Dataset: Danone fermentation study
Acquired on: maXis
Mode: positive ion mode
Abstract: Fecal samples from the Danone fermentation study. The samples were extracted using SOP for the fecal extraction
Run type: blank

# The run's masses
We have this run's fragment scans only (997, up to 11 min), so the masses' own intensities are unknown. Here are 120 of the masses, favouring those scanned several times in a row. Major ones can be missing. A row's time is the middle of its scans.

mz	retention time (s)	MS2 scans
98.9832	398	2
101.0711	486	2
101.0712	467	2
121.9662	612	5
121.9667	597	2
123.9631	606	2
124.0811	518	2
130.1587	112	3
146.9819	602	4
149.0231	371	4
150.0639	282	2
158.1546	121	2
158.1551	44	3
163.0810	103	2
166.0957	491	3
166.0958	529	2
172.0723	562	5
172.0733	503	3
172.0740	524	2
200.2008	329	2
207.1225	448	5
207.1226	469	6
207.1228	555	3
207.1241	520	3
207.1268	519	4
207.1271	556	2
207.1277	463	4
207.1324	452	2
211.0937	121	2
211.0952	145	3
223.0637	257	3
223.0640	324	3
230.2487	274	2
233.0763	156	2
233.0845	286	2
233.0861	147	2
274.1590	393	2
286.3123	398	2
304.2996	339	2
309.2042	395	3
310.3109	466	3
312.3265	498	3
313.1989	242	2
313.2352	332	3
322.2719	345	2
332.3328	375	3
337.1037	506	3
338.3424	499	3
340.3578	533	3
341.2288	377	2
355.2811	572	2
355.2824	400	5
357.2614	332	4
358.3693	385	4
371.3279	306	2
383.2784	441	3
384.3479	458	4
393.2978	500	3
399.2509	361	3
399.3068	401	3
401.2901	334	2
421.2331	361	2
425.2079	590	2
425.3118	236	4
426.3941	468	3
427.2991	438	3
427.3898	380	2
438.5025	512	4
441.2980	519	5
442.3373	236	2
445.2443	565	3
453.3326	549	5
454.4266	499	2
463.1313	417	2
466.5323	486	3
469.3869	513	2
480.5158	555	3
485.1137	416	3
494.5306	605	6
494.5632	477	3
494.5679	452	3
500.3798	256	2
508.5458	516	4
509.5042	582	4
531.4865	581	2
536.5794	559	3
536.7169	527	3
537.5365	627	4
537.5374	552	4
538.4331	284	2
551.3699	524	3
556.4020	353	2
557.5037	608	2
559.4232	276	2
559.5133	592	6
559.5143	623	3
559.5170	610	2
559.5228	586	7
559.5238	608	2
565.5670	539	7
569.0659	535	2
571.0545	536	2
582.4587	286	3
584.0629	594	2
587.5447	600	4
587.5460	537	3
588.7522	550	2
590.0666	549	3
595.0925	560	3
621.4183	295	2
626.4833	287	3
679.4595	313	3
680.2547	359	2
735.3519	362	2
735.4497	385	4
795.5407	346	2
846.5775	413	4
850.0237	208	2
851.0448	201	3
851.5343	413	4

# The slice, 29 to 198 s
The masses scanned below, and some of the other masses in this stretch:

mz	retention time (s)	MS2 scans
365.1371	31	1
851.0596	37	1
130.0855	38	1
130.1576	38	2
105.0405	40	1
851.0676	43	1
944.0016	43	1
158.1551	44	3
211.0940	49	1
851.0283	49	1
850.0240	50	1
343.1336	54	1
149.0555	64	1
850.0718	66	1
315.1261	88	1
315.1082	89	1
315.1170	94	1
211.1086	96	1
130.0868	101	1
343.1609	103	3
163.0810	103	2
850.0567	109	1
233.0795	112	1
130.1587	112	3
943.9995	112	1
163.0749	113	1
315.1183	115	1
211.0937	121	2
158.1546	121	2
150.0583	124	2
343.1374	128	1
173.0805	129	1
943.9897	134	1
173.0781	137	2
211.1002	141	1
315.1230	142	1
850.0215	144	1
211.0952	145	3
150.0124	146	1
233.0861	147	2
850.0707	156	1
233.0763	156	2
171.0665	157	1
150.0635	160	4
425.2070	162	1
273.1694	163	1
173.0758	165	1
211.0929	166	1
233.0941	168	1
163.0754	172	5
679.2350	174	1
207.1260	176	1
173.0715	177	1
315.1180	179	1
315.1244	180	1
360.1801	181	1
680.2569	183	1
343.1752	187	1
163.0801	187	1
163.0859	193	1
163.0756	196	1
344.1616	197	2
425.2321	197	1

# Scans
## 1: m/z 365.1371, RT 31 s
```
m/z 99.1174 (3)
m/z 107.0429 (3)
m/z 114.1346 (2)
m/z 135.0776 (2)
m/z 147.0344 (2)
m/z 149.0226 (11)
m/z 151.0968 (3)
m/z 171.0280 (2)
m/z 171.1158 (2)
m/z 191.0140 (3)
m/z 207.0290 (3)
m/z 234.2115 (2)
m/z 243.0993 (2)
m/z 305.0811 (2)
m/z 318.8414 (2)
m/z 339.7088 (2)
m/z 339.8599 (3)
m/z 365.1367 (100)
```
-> Fragments with one fitting formula: 171.1158 C13H15+, 99.1174 C7H15+. Formula: undetermined. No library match.

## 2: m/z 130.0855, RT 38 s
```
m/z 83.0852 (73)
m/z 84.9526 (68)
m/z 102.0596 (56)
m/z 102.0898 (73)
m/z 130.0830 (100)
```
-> Tentative composition C6H12NO2+.

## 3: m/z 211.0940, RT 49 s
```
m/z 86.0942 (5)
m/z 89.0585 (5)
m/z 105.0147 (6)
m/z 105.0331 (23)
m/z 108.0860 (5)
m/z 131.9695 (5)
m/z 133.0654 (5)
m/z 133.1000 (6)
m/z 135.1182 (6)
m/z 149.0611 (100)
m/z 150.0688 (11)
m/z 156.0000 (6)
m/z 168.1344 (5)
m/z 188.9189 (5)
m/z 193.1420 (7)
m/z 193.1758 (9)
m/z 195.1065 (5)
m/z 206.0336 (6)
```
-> Tentative composition C9H16NaO4+. This ion alone may not settle the call.

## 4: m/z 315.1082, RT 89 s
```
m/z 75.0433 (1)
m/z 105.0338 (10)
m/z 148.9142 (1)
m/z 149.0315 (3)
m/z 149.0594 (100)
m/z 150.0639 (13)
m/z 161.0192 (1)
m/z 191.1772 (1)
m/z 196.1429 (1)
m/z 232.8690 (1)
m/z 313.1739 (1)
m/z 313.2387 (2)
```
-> Formula candidates: C15H15N4O4+ 0.37. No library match.

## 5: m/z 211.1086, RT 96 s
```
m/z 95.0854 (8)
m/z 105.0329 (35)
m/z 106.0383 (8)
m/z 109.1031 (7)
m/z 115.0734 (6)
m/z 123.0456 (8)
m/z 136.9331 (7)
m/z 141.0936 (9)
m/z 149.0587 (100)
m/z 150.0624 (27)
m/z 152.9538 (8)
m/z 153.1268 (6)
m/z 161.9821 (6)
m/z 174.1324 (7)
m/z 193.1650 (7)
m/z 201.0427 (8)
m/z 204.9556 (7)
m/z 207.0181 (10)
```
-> Fragments with one fitting formula: 95.0854 C7H11+. Formula: undetermined. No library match.

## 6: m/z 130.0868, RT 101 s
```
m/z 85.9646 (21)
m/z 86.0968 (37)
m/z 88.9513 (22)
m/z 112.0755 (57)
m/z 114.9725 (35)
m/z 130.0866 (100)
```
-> Ion C6H12NO2+, likely [M+H]+ of C6H11NO2; structure open. Confidence 0.79.
Chance of each structure for C6H11NO2 [M+H]+: Isonipecotic acid, O=C(O)C1CCNCC1 0.10 | 1-Piperidine carboxylic acid, O=C(O)N1CCCCC1 0.04 | something else 0.86
Peak formulas, by exact mass: 130.0866 = C6H12NO2+ (precursor) | 112.0755 = C6H10NO+ (H2O lost) | 86.0968 = C5H12N+ (CO2 lost)

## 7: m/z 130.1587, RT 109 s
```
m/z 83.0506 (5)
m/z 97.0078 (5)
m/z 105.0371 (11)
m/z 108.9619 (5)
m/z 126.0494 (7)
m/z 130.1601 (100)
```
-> Tentative composition C8H20N+.

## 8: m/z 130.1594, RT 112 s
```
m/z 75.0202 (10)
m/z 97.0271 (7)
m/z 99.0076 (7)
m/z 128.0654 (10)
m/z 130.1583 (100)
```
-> Tentative composition C8H20N+.

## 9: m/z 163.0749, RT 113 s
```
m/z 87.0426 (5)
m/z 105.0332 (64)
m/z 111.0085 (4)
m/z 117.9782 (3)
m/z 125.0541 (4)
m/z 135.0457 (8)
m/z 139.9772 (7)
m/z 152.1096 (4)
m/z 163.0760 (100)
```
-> Ion C10H11O2+, likely [M+H]+ of C10H10O2; structure open. Confidence 0.84.
Chance of each structure for C10H10O2 [M+H]+: 5-methylidene-4-oxatricyclo[5.2.1.02,6]dec-8-en-3-one, C=C1OC(=O)C2C3C=CC(C3)C12 0.20 | 1-(7-methoxycyclohepta-1,3,4,6-tetraen-1-yl)ethanone, COC1=CC=C=CC=C1C(C)=O 0.13 | Allyl benzoate, C=CCOC(=O)c1ccccc1 0.12 | something else 0.55
Peak formulas, by exact mass: 163.0760 = C10H11O2+ (precursor) | 105.0332 = C7H5O+ (C3H6O lost)

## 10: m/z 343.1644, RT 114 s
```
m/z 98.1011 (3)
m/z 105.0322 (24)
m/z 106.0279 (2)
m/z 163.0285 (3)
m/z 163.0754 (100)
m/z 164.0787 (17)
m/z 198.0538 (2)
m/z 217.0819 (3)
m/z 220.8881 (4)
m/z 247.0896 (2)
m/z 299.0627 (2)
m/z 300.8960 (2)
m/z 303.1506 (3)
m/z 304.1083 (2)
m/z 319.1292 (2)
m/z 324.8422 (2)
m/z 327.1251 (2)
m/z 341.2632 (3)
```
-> Formula candidates: C19H23N2O4+ 0.62. Top candidate: [M+H]+ of C19H22N2O4. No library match.

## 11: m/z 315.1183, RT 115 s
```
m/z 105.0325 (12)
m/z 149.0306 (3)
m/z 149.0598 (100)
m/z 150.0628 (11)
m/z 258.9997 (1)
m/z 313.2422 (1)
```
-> Formula candidates: C13H19N2O7+ 0.41. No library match.

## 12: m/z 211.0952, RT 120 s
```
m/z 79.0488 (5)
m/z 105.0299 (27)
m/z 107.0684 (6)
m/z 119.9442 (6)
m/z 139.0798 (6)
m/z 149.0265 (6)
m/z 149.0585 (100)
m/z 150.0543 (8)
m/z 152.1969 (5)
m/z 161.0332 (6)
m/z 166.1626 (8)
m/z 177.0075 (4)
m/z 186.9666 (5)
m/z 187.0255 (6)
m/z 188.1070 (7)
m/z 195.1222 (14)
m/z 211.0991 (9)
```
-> Tentative composition C11H15O4+. The call may need more than this one scan.

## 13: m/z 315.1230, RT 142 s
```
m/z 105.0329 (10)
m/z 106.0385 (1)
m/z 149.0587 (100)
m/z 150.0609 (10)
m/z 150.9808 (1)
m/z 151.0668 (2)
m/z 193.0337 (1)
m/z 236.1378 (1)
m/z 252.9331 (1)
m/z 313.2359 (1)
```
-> Likely Diethylene glycol dibenzoate, O=C(OCCOCCOC(=O)c1ccccc1)c1ccccc1 or a close isomer (C18H18O5, [M+H]+). Confidence 0.89.
Chance of each structure for C18H18O5 [M+H]+: Diethylene glycol dibenzoate, O=C(OCCOCCOC(=O)c1ccccc1)c1ccccc1 0.42 | something else 0.58
Peak formulas, by exact mass: 149.0587 = C9H9O2+ | 105.0329 = C7H5O+

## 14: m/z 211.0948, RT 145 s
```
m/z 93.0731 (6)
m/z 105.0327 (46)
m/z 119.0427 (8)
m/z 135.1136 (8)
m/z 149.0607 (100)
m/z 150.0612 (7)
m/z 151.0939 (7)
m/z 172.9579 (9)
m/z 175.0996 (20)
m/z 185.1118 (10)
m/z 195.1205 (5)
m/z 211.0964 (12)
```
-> Tentative composition C9H16NaO4+. The call may need more than this one scan.

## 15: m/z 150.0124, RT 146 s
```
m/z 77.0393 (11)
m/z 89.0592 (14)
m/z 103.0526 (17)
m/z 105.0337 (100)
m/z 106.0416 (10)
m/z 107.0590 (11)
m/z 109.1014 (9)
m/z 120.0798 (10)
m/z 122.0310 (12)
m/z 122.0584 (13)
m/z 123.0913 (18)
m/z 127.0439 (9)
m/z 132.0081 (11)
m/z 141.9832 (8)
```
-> Fragments with one fitting formula: 77.0393 C6H5+. Formula: undetermined. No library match.

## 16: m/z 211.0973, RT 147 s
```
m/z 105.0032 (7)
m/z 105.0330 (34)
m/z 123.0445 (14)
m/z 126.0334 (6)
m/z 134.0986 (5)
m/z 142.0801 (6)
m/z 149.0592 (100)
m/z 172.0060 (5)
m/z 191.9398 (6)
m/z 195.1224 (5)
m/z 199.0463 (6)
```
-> [M+H]+ of C11H14O4, probably 2-(2-Hydroxyethoxy)ethyl benzoate, O=C(OCCOCCO)c1ccccc1. Confidence 0.70.
Chance of each structure for C11H14O4 [M+H]+: 2-(2-Hydroxyethoxy)ethyl benzoate, O=C(OCCOCCO)c1ccccc1 0.70 | something else 0.30
Peak formulas, by exact mass: 149.0592 = C9H9O2+ (C2H6O2 lost) | 123.0445 = C7H7O2+ (C4H8O2 lost) | 105.0330 = C7H5O+ benzoyl

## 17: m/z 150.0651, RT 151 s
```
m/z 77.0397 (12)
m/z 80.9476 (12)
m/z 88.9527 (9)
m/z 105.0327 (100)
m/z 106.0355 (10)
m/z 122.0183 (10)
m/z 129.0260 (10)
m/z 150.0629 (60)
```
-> Tentative composition C7H8N3O+. The call may need more than this one scan.

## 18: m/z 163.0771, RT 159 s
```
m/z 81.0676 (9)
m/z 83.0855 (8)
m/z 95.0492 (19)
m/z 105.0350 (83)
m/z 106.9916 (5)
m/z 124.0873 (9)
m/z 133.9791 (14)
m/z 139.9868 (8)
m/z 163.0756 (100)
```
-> Fragments with one fitting formula: 95.0492 C6H7O+, 83.0855 C6H11+. Formula: undetermined. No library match.

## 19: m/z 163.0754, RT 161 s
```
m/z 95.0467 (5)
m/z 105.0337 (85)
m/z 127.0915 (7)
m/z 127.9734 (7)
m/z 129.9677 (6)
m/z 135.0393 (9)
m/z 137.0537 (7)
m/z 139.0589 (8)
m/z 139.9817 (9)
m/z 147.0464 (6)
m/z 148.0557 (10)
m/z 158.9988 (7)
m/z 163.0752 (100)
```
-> Ion C10H11O2+, likely [M+H]+ of C10H10O2; structure open. Confidence 0.84.
Chance of each structure for C10H10O2 [M+H]+: 1-(7-methoxycyclohepta-1,3,4,6-tetraen-1-yl)ethanone, COC1=CC=C=CC=C1C(C)=O 0.26 | Benzoylacetone, CC(=O)CC(=O)c1ccccc1 0.21 | Allyl benzoate, C=CCOC(=O)c1ccccc1 0.16 | something else 0.37
Peak formulas, by exact mass: 163.0752 = C10H11O2+ (precursor) | 105.0337 = C7H5O+ (C3H6O lost)

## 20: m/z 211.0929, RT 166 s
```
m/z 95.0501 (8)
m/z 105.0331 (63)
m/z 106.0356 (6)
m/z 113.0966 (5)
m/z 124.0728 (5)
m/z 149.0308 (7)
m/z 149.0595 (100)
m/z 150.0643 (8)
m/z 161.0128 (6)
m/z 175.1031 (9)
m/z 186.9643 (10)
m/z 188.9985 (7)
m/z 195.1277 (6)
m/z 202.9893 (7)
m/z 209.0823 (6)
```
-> Tentative composition C9H16NaO4+. The call may need more than this one scan.

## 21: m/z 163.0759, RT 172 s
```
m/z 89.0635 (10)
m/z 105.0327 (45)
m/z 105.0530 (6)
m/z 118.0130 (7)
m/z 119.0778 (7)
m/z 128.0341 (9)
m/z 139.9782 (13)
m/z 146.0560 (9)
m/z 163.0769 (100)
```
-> Formula candidates: C10H11O2+ 0.23. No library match.

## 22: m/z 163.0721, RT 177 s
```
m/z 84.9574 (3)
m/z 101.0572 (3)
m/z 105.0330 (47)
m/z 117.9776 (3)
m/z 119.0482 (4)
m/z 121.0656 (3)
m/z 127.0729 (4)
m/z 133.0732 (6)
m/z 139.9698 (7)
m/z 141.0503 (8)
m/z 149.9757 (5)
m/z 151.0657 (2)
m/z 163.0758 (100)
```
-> Formula: undetermined. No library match.

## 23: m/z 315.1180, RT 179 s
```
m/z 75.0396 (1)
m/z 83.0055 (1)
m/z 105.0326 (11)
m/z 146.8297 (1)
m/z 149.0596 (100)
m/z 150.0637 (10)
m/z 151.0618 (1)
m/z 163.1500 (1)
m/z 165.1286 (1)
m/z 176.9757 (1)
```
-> Formula candidates: C13H19N2O7+ 0.29. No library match.

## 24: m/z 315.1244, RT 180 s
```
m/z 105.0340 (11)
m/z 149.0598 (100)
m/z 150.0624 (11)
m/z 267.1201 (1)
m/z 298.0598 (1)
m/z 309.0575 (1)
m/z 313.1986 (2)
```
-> Likely Diethylene glycol dibenzoate, O=C(OCCOCCOC(=O)c1ccccc1)c1ccccc1 or a close isomer (C18H18O5, [M+H]+). Confidence 0.89.
Chance of each structure for C18H18O5 [M+H]+: Diethylene glycol dibenzoate, O=C(OCCOCCOC(=O)c1ccccc1)c1ccccc1 0.42 | something else 0.58
Peak formulas, by exact mass: 149.0598 = C9H9O2+ | 105.0340 = C7H5O+

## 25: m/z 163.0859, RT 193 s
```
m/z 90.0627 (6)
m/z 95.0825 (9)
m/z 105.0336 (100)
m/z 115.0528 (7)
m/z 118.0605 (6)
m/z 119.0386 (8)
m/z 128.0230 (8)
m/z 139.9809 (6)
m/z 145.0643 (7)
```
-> Formula candidates: C9H11N2O+ 0.21. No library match.

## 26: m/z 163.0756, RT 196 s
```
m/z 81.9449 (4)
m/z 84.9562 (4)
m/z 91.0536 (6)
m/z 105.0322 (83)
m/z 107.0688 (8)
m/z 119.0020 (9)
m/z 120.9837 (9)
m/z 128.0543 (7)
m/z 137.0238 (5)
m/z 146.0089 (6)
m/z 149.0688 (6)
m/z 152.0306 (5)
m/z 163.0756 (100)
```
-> The ion is C10H11O2+.

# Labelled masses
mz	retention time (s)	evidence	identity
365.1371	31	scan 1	no label
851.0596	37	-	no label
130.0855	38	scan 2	tentatively C6H12NO2+
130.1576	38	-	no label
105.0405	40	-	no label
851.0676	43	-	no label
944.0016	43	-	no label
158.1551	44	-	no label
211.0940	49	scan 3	tentatively C9H16NaO4+
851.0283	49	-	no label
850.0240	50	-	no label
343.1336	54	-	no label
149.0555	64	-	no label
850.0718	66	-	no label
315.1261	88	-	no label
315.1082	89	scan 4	no label
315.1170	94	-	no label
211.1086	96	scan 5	no label
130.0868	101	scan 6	probably C6H11NO2 [M+H]+
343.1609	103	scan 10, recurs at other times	no label (perhaps background, or a peak's tail)
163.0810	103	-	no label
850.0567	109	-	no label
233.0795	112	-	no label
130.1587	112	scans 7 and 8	tentatively C8H20N+
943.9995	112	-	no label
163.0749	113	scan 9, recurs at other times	probably C10H10O2 [M+H]+ (perhaps background, or a peak's tail)
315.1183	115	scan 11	no label
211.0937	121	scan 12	tentatively C11H15O4+
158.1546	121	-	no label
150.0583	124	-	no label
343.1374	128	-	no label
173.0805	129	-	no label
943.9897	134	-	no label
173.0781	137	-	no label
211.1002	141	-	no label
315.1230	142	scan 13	likely Diethylene glycol dibenzoate or an isomer, C18H18O5 [M+H]+, usually a lab contaminant
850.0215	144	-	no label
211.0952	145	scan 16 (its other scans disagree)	likely 2-(2-Hydroxyethoxy)ethyl benzoate, C11H14O4 [M+H]+, usually a lab contaminant
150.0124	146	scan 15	no label
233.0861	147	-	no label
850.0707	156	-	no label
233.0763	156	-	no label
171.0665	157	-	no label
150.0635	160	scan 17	tentatively C7H8N3O+
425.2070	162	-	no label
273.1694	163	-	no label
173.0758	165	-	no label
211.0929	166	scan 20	tentatively C9H16NaO4+
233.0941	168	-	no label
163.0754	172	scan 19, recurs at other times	probably C10H10O2 [M+H]+ (perhaps background, or a peak's tail)
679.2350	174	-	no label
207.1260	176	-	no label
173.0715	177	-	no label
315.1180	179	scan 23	no label
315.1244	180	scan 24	likely Diethylene glycol dibenzoate or an isomer, C18H18O5 [M+H]+, usually a lab contaminant
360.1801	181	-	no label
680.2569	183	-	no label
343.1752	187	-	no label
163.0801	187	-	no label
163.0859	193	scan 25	no label
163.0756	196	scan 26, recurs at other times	probably C10H11O2+ (perhaps background, or a peak's tail)
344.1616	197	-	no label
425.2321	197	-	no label